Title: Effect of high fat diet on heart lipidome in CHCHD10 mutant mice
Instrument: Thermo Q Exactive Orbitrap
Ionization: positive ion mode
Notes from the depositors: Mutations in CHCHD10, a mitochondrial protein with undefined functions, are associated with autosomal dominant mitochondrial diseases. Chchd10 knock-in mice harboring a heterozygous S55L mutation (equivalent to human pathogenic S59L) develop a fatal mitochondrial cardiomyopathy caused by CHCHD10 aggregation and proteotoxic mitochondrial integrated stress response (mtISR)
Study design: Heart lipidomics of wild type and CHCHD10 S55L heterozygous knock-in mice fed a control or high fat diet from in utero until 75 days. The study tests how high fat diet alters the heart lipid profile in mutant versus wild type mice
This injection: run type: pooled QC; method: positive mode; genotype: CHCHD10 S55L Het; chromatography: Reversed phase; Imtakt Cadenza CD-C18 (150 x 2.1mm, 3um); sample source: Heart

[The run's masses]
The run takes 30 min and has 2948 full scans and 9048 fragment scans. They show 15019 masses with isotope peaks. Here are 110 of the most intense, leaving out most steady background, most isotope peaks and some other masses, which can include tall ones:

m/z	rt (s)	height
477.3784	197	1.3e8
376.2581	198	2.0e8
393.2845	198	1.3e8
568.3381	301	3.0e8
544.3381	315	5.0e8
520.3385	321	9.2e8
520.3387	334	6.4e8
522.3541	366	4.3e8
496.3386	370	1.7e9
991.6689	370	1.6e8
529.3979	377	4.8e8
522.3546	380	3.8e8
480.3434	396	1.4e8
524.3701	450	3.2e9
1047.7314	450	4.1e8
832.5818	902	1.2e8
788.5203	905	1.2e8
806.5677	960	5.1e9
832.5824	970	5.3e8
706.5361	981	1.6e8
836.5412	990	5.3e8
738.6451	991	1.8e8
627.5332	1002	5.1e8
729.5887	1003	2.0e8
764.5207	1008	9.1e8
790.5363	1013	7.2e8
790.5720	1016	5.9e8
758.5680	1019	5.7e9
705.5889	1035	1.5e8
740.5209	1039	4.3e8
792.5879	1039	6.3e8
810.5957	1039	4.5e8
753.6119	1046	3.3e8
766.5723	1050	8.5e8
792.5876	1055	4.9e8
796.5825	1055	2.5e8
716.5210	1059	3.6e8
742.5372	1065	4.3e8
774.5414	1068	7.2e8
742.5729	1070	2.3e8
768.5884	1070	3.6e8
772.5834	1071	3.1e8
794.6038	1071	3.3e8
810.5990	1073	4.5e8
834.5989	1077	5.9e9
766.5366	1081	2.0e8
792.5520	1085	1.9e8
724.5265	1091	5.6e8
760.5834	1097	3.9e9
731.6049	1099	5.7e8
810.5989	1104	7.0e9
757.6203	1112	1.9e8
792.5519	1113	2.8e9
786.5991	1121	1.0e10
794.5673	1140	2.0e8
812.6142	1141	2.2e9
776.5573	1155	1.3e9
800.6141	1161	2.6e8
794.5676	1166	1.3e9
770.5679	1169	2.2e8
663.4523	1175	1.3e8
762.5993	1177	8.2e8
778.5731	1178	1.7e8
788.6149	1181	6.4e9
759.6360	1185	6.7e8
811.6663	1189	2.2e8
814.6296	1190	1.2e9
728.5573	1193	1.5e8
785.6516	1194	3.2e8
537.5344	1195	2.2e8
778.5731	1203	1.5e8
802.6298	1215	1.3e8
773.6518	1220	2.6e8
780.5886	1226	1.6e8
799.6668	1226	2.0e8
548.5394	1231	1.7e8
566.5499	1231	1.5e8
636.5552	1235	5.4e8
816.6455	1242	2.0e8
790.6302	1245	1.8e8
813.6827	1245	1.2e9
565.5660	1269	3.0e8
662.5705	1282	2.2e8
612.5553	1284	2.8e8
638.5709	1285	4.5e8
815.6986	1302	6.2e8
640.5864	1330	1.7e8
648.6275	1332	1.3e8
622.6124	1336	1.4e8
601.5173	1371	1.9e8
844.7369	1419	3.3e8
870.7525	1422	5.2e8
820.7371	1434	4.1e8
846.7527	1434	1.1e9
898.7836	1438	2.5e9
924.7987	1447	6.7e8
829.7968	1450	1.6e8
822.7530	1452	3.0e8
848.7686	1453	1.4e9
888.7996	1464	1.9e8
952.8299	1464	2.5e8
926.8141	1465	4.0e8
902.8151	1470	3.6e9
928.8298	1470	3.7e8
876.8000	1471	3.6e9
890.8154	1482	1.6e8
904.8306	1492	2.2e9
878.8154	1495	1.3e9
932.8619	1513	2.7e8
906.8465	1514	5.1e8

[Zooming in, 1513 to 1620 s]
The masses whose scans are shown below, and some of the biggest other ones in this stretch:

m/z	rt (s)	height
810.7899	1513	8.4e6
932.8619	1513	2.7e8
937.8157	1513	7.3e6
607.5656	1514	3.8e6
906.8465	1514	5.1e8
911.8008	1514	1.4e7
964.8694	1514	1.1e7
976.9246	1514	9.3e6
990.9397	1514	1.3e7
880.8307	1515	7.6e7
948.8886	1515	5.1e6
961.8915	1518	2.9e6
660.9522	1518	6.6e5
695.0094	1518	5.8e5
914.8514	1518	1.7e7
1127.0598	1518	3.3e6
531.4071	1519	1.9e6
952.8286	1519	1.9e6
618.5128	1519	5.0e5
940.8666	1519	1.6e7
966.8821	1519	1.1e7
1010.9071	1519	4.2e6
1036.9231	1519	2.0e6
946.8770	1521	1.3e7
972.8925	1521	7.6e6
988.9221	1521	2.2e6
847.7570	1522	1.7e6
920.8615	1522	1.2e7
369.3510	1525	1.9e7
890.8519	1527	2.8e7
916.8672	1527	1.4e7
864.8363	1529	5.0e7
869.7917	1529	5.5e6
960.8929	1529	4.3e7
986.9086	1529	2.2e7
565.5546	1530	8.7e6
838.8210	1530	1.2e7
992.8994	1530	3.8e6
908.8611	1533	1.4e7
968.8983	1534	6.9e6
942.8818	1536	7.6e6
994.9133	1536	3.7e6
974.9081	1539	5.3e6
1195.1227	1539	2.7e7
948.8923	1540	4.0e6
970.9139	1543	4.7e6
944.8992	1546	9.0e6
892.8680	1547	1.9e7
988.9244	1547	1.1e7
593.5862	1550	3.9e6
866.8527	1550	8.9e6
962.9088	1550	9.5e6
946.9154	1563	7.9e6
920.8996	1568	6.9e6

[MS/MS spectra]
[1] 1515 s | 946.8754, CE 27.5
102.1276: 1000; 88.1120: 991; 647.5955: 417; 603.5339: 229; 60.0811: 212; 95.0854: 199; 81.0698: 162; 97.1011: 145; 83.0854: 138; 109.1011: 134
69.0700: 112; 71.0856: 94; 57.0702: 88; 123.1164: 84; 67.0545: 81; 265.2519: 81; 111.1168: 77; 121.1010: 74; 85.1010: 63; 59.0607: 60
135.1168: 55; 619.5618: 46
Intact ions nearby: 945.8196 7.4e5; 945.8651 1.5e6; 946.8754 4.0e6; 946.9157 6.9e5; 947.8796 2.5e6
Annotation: Composition C60H116NO6+; not identified further. Estimated probability 0.97. Likely class: Glycerolipids. A better scan would help confirm this.
Assigned peaks:
- 57.0702 C4H9+
- 67.0545 C5H7+
- 69.0700 C5H9+
- 71.0856 C5H11+
- 81.0698 C6H9+
- 83.0854 C6H11+
- 85.1010 C6H13+
- 95.0854 C7H11+
- 97.1011 C7H13+
- 109.1011 C8H13+
- 111.1168 C8H15+
- 121.1010 C9H13+
- 123.1164 C9H15+
- 135.1168 C10H15+
- 265.2519 C18H33O+
- 603.5339 C39H71O4+
- 647.5955 C42H79O4+

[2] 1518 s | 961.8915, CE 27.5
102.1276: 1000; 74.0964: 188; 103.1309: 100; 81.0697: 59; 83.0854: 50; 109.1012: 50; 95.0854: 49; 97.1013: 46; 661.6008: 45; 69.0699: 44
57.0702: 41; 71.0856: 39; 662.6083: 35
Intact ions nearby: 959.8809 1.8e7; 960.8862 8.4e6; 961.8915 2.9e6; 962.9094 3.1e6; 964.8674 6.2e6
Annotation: Low-mass fragments fit 102.1276 C6H16N+, 83.0854 C6H11+, 81.0697 C6H9+, 74.0964 C4H12N+.

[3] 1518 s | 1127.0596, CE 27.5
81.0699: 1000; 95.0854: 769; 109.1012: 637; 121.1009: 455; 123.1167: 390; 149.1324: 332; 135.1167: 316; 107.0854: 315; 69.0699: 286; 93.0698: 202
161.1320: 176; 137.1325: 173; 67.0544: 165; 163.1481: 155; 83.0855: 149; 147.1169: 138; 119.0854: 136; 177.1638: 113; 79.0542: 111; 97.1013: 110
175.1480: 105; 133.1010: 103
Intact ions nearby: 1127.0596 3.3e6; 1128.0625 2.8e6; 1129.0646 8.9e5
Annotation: Ion formula probably C80H136NO+. Estimated probability 0.62.
Assigned peaks:
- 67.0544 C5H7+
- 69.0699 C5H9+
- 79.0542 C6H7+
- 81.0699 C6H9+
- 83.0855 C6H11+
- 93.0698 C7H9+
- 95.0854 C7H11+
- 97.1013 C7H13+
- 107.0854 C8H11+
- 109.1012 C8H13+
- 119.0854 C9H11+
- 121.1009 C9H13+
- 123.1167 C9H15+
- 133.1010 C10H13+
- 135.1167 C10H15+
- 137.1325 C10H17+
- 147.1169 C11H15+
- 149.1324 C11H17+
- 161.1320 C12H17+
- 163.1481 C12H19+
- 175.1480 C13H19+
- 177.1638 C13H21+
Possible structures for C80H132O [M+NH4]+ (probability):
- Dolichol-16, CC(C)=CCCC(C)=CCCC(C)=CCCC(C)=CCCC(C)=CCCC(C)=CCCC(C)=CCCC(C)=CCCC(C)=CCCC(C)=CCCC(C)=CCCC(C)=CCCC(C)=CCCC(C)=CCCC(C)=CCCC(C)CCO (0.29)
- not listed (0.71)

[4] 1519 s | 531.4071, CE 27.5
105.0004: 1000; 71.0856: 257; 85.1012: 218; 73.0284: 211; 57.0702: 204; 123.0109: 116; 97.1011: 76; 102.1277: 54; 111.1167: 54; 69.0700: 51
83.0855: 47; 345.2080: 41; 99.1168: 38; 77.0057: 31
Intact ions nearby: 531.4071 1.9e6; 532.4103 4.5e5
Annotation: [M+H]+ of C30H58O5S; probably CCCCCCCCCCCCOC(=O)CCSCCC(=O)OCCCCCCC(O)CCCCC or a near isomer. Estimated probability 0.86. Likely class: Carboxylic acids and derivatives.
Assigned peaks:
- 57.0702 C4H9+
- 69.0700 C5H9+
- 71.0856 C5H11+
- 73.0284 C3H5O2+
- 83.0855 C6H11+
- 85.1012 C6H13+
- 97.1011 C7H13+
- 105.0004 C3H5O2S+
- 111.1167 C8H15+
- 123.0109 C3H7O3S+
- 345.2080 C18H33O4S+

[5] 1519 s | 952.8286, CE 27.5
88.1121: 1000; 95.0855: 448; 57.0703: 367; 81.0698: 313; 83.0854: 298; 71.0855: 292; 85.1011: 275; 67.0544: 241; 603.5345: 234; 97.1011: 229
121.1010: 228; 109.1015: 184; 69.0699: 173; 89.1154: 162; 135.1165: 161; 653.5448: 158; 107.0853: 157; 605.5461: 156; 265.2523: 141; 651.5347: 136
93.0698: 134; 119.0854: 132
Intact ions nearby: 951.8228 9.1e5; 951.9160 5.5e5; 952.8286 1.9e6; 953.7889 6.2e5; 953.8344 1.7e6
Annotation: Composition C61H110NO6+; not identified further. Estimated probability 0.98. Likely class: Glycerolipids. A better scan would help confirm this.
Assigned peaks:
- 57.0703 C4H9+
- 67.0544 C5H7+
- 69.0699 C5H9+
- 71.0855 C5H11+
- 81.0698 C6H9+
- 83.0854 C6H11+
- 85.1011 C6H13+
- 93.0698 C7H9+
- 95.0855 C7H11+
- 97.1011 C7H13+
- 107.0853 C8H11+
- 109.1015 C8H13+
- 119.0854 C9H11+
- 121.1010 C9H13+
- 135.1165 C10H15+
- 265.2523 C18H33O+
- 603.5345 C39H71O4+
- 651.5347 C43H71O4+

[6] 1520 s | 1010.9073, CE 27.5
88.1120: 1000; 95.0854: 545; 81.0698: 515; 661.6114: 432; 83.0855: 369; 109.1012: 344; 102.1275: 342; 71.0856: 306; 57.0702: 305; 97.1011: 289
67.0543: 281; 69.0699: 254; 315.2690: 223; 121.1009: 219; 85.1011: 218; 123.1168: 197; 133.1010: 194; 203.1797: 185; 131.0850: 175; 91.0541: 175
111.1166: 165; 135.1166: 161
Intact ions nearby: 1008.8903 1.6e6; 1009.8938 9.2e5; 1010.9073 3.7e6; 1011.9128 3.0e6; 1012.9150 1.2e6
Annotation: Ion formula probably C65H120NO6+. A better scan would help confirm this. Estimated probability 0.84.
Assigned peaks:
- 57.0702 C4H9+
- 67.0543 C5H7+
- 69.0699 C5H9+
- 71.0856 C5H11+
- 81.0698 C6H9+
- 83.0855 C6H11+
- 85.1011 C6H13+
- 91.0541 C7H7+
- 95.0854 C7H11+
- 97.1011 C7H13+
- 109.1012 C8H13+
- 111.1166 C8H15+
- 121.1009 C9H13+
- 123.1168 C9H15+
- 131.0850 C10H11+
- 133.1010 C10H13+
- 135.1166 C10H15+
- 203.1797 C15H23+
- 315.2690 C22H35O+
- 661.6114 C43H81O4+

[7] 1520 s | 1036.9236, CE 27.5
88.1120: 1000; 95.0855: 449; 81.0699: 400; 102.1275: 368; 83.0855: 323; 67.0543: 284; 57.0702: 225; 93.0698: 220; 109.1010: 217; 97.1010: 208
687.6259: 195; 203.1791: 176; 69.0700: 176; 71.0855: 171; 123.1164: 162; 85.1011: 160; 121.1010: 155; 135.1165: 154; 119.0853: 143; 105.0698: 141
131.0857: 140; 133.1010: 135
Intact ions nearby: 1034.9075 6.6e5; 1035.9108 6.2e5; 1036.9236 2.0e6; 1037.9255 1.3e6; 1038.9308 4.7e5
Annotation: Composition C67H122NO6+; not identified further. Estimated probability 0.96. Likely class: Glycerolipids.
Assigned peaks:
- 57.0702 C4H9+
- 67.0543 C5H7+
- 69.0700 C5H9+
- 71.0855 C5H11+
- 81.0699 C6H9+
- 83.0855 C6H11+
- 85.1011 C6H13+
- 93.0698 C7H9+
- 95.0855 C7H11+
- 97.1010 C7H13+
- 105.0698 C8H9+
- 109.1010 C8H13+
- 119.0853 C9H11+
- 121.1010 C9H13+
- 123.1164 C9H15+
- 131.0857 C10H11+
- 133.1010 C10H13+
- 135.1165 C10H15+
- 203.1791 C15H23+
- 687.6259 C45H83O4+

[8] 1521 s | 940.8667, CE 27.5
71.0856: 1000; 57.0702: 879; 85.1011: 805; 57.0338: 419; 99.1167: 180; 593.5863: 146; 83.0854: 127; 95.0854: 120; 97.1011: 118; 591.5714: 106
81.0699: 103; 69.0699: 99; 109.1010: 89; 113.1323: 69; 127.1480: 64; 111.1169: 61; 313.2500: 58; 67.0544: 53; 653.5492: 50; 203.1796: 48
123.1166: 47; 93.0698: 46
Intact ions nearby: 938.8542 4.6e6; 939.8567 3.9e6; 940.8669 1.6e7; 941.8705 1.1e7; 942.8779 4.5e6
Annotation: Ion formula probably C61H114NO5+.
Assigned peaks:
- 57.0338 C3H5O+
- 57.0702 C4H9+
- 67.0544 C5H7+
- 69.0699 C5H9+
- 71.0856 C5H11+
- 81.0699 C6H9+
- 83.0854 C6H11+
- 85.1011 C6H13+
- 93.0698 C7H9+
- 95.0854 C7H11+
- 97.1011 C7H13+
- 99.1167 C7H15+
- 109.1010 C8H13+
- 111.1169 C8H15+
- 113.1323 C8H17+
- 123.1166 C9H15+
- 127.1480 C9H19+
- 203.1796 C15H23+
- 591.5714 C39H75O3+
- 593.5863 C39H77O3+

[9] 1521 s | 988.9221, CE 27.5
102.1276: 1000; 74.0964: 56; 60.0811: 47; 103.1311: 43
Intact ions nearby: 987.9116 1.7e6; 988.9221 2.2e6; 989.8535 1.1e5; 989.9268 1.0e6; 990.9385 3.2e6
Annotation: Ion formula probably C63H122NO6+. Estimated probability 0.80.

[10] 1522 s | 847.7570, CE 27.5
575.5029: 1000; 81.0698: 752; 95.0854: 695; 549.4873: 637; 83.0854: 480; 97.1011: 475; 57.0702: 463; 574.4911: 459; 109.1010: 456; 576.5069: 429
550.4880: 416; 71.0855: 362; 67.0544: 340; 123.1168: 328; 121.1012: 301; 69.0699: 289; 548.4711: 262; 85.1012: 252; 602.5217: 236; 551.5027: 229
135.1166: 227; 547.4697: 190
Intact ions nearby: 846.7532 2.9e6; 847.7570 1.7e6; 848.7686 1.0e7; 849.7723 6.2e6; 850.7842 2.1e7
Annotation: Ion formula probably C53H100NO6+.

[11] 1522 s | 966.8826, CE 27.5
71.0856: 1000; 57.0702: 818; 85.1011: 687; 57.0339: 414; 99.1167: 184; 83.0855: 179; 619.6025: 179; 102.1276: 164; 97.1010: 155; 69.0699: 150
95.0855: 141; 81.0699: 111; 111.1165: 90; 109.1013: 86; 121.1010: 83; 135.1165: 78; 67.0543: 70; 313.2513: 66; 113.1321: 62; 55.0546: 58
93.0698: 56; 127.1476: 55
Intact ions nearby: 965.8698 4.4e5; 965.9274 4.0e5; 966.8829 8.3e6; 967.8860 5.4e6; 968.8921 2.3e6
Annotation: Composition C63H116NO5+; not identified further. This ion alone may not settle the call. Estimated probability 0.94.
Assigned peaks:
- 55.0546 C4H7+
- 57.0339 C3H5O+
- 57.0702 C4H9+
- 67.0543 C5H7+
- 69.0699 C5H9+
- 71.0856 C5H11+
- 81.0699 C6H9+
- 83.0855 C6H11+
- 85.1011 C6H13+
- 93.0698 C7H9+
- 95.0855 C7H11+
- 97.1010 C7H13+
- 99.1167 C7H15+
- 102.1276 C6H16N+
- 109.1013 C8H13+
- 111.1165 C8H15+
- 113.1321 C8H17+
- 121.1010 C9H13+
- 127.1476 C9H19+
- 135.1165 C10H15+
- 313.2513 C22H33O+
- 619.6025 C41H79O3+

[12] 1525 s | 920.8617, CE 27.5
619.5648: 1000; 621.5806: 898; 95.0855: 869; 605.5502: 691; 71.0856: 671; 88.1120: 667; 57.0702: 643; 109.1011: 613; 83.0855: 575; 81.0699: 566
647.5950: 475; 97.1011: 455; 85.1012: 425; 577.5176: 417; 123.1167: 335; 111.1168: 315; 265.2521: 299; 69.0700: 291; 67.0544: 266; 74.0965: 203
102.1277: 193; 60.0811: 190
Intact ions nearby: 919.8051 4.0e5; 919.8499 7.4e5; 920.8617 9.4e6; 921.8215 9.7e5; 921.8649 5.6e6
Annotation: Composition C58H114NO6+; not identified further. Estimated probability 0.99. Likely class: Glycerolipids.
Assigned peaks:
- 57.0702 C4H9+
- 67.0544 C5H7+
- 69.0700 C5H9+
- 71.0856 C5H11+
- 81.0699 C6H9+
- 83.0855 C6H11+
- 85.1012 C6H13+
- 95.0855 C7H11+
- 97.1011 C7H13+
- 109.1011 C8H13+
- 111.1168 C8H15+
- 123.1167 C9H15+
- 265.2521 C18H33O+
- 577.5176 C37H69O4+
- 605.5502 C39H73O4+
- 619.5648 C40H75O4+
- 621.5806 C40H77O4+
- 647.5950 C42H79O4+

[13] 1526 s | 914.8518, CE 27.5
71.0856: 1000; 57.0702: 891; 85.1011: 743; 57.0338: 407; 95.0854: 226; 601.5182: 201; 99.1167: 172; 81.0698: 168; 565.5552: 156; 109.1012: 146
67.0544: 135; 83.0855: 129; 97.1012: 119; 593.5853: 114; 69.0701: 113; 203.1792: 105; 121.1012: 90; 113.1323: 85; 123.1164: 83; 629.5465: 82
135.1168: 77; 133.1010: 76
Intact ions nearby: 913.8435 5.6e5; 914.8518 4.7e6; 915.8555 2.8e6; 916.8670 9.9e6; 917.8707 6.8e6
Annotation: Composition C59H112NO5+; not identified further. This ion alone may not settle the call. Estimated probability 0.98.
Assigned peaks:
- 57.0338 C3H5O+
- 57.0702 C4H9+
- 67.0544 C5H7+
- 69.0701 C5H9+
- 71.0856 C5H11+
- 81.0698 C6H9+
- 83.0855 C6H11+
- 85.1011 C6H13+
- 95.0854 C7H11+
- 97.1012 C7H13+
- 99.1167 C7H15+
- 109.1012 C8H13+
- 113.1323 C8H17+
- 121.1012 C9H13+
- 123.1164 C9H15+
- 133.1010 C10H13+
- 135.1168 C10H15+
- 203.1792 C15H23+
- 565.5552 C37H73O3+
- 593.5853 C39H77O3+
- 601.5182 C39H69O4+

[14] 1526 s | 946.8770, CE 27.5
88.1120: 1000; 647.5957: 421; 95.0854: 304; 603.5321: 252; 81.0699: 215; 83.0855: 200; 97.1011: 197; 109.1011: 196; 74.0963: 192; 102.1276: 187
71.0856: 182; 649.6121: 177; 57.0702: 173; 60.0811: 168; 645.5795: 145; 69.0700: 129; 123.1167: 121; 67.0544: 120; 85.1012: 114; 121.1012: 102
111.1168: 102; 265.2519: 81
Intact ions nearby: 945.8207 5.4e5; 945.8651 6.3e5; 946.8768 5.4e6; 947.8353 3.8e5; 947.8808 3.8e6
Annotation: Composition C60H116NO6+; not identified further. Estimated probability 0.99. Likely class: Glycerolipids.
Assigned peaks:
- 57.0702 C4H9+
- 67.0544 C5H7+
- 69.0700 C5H9+
- 71.0856 C5H11+
- 81.0699 C6H9+
- 83.0855 C6H11+
- 85.1012 C6H13+
- 95.0854 C7H11+
- 97.1011 C7H13+
- 109.1011 C8H13+
- 111.1168 C8H15+
- 121.1012 C9H13+
- 123.1167 C9H15+
- 265.2519 C18H33O+
- 603.5321 C39H71O4+
- 645.5795 C42H77O4+
- 647.5957 C42H79O4+
- 649.6121 C42H81O4+

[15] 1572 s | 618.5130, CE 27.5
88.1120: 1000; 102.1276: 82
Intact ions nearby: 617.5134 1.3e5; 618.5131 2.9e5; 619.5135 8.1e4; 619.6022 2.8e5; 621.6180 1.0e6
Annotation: Low-mass fragments fit 102.1276 C6H16N+, 88.1120 C5H14N+.

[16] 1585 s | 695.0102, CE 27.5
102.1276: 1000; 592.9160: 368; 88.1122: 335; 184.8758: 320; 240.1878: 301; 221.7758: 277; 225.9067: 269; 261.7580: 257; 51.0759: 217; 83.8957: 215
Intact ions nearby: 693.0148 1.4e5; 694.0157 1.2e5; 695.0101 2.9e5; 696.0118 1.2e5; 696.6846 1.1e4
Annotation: Low-mass fragments fit 102.1276 C6H16N+, 88.1122 C5H14N+.

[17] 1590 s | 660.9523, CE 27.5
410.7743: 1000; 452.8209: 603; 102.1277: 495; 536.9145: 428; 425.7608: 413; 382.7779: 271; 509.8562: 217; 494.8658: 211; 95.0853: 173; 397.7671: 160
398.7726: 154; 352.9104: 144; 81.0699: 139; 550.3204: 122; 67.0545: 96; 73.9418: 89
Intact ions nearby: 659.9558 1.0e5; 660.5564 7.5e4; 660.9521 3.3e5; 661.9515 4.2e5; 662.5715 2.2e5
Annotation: Likely inorganic or metal-containing ion. Estimated probability 0.80.

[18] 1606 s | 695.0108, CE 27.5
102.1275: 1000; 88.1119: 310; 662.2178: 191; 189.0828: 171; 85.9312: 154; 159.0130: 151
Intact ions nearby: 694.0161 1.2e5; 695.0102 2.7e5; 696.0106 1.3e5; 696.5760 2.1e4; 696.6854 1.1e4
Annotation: Low-mass fragments fit 102.1275 C6H16N+, 88.1119 C5H14N+.

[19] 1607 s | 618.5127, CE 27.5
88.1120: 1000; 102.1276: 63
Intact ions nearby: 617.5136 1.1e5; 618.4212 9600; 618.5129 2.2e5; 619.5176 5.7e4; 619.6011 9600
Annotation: Low-mass fragments fit 102.1276 C6H16N+, 88.1120 C5H14N+.

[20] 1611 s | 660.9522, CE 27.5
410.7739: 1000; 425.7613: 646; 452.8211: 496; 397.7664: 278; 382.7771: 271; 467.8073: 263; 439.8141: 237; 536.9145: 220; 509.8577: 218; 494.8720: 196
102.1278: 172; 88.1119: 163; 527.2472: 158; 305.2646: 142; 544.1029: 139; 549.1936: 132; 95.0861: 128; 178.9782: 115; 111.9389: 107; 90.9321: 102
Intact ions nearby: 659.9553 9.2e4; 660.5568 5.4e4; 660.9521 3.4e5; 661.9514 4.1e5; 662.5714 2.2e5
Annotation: Likely inorganic or metal-containing ion. Estimated probability 0.80.

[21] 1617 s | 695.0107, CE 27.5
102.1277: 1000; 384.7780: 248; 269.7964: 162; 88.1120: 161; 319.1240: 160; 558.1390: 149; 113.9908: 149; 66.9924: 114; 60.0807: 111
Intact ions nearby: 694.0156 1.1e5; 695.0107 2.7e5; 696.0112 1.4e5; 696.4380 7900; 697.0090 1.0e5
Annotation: Low-mass fragments fit 102.1277 C6H16N+, 88.1120 C5H14N+, 60.0807 C3H10N+.

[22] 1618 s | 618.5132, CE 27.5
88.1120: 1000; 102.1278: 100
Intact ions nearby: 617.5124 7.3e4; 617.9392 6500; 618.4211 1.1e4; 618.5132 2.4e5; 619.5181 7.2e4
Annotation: Low-mass fragments fit 102.1278 C6H16N+, 88.1120 C5H14N+.

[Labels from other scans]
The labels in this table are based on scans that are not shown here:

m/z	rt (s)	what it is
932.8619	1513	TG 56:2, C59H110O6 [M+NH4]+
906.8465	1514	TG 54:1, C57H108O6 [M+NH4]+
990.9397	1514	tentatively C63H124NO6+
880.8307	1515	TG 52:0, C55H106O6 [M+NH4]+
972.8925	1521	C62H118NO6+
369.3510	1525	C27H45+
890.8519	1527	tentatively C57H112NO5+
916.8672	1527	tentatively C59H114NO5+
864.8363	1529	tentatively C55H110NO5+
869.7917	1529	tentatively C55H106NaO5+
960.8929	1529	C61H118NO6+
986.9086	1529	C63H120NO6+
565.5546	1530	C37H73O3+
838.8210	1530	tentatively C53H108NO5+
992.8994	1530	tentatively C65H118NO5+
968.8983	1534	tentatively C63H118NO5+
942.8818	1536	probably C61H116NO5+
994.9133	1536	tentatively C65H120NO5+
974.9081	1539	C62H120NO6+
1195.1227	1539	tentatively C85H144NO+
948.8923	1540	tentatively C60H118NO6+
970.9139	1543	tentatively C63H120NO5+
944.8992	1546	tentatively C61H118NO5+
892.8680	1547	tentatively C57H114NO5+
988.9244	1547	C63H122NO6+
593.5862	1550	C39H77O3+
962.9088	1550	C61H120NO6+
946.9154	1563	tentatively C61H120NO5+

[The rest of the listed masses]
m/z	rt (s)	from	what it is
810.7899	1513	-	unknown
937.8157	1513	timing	probably [M+Na]+ of the molecule that gives 932.8619 (TG 56:2)
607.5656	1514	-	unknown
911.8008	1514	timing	probably [M+Na]+ of the molecule that gives 906.8465 (TG 54:1)
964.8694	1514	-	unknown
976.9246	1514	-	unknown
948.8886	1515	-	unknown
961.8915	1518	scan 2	unknown
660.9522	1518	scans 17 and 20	probably an inorganic or metal-containing ion
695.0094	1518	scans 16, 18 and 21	unknown
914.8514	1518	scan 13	probably C59H112NO5+
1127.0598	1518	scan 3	tentatively C80H136NO+
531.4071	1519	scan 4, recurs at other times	likely CCCCCCCCCCCCOC(=O)CCSCCC(=O)OCCCCCCC(O)CCCCC or an isomer, C30H58O5S [M+H]+, usually a lab contaminant (perhaps background, or a peak's tail)
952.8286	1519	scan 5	probably C61H110NO6+
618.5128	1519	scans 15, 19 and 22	unknown
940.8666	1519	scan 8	tentatively C61H114NO5+
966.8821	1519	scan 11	probably C63H116NO5+
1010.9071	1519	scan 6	tentatively C65H120NO6+
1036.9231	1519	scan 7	C67H122NO6+
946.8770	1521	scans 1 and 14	probably C60H116NO6+
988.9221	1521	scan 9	tentatively C63H122NO6+
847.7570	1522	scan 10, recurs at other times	perhaps an isotope peak of C53H100NO6+ (perhaps background, or a peak's tail)
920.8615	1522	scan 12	C58H114NO6+
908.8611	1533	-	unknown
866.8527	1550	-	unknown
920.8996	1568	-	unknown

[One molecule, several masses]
- At 1513 s, 2 masses probably come from one molecule, TG 56:2 (C59H110O6): 932.8619 [M+NH4]+ and 937.8157 [M+Na]+.
- At 1514 s, 2 masses probably come from one molecule, TG 54:1 (C57H108O6): 906.8465 [M+NH4]+ and 911.8008 [M+Na]+.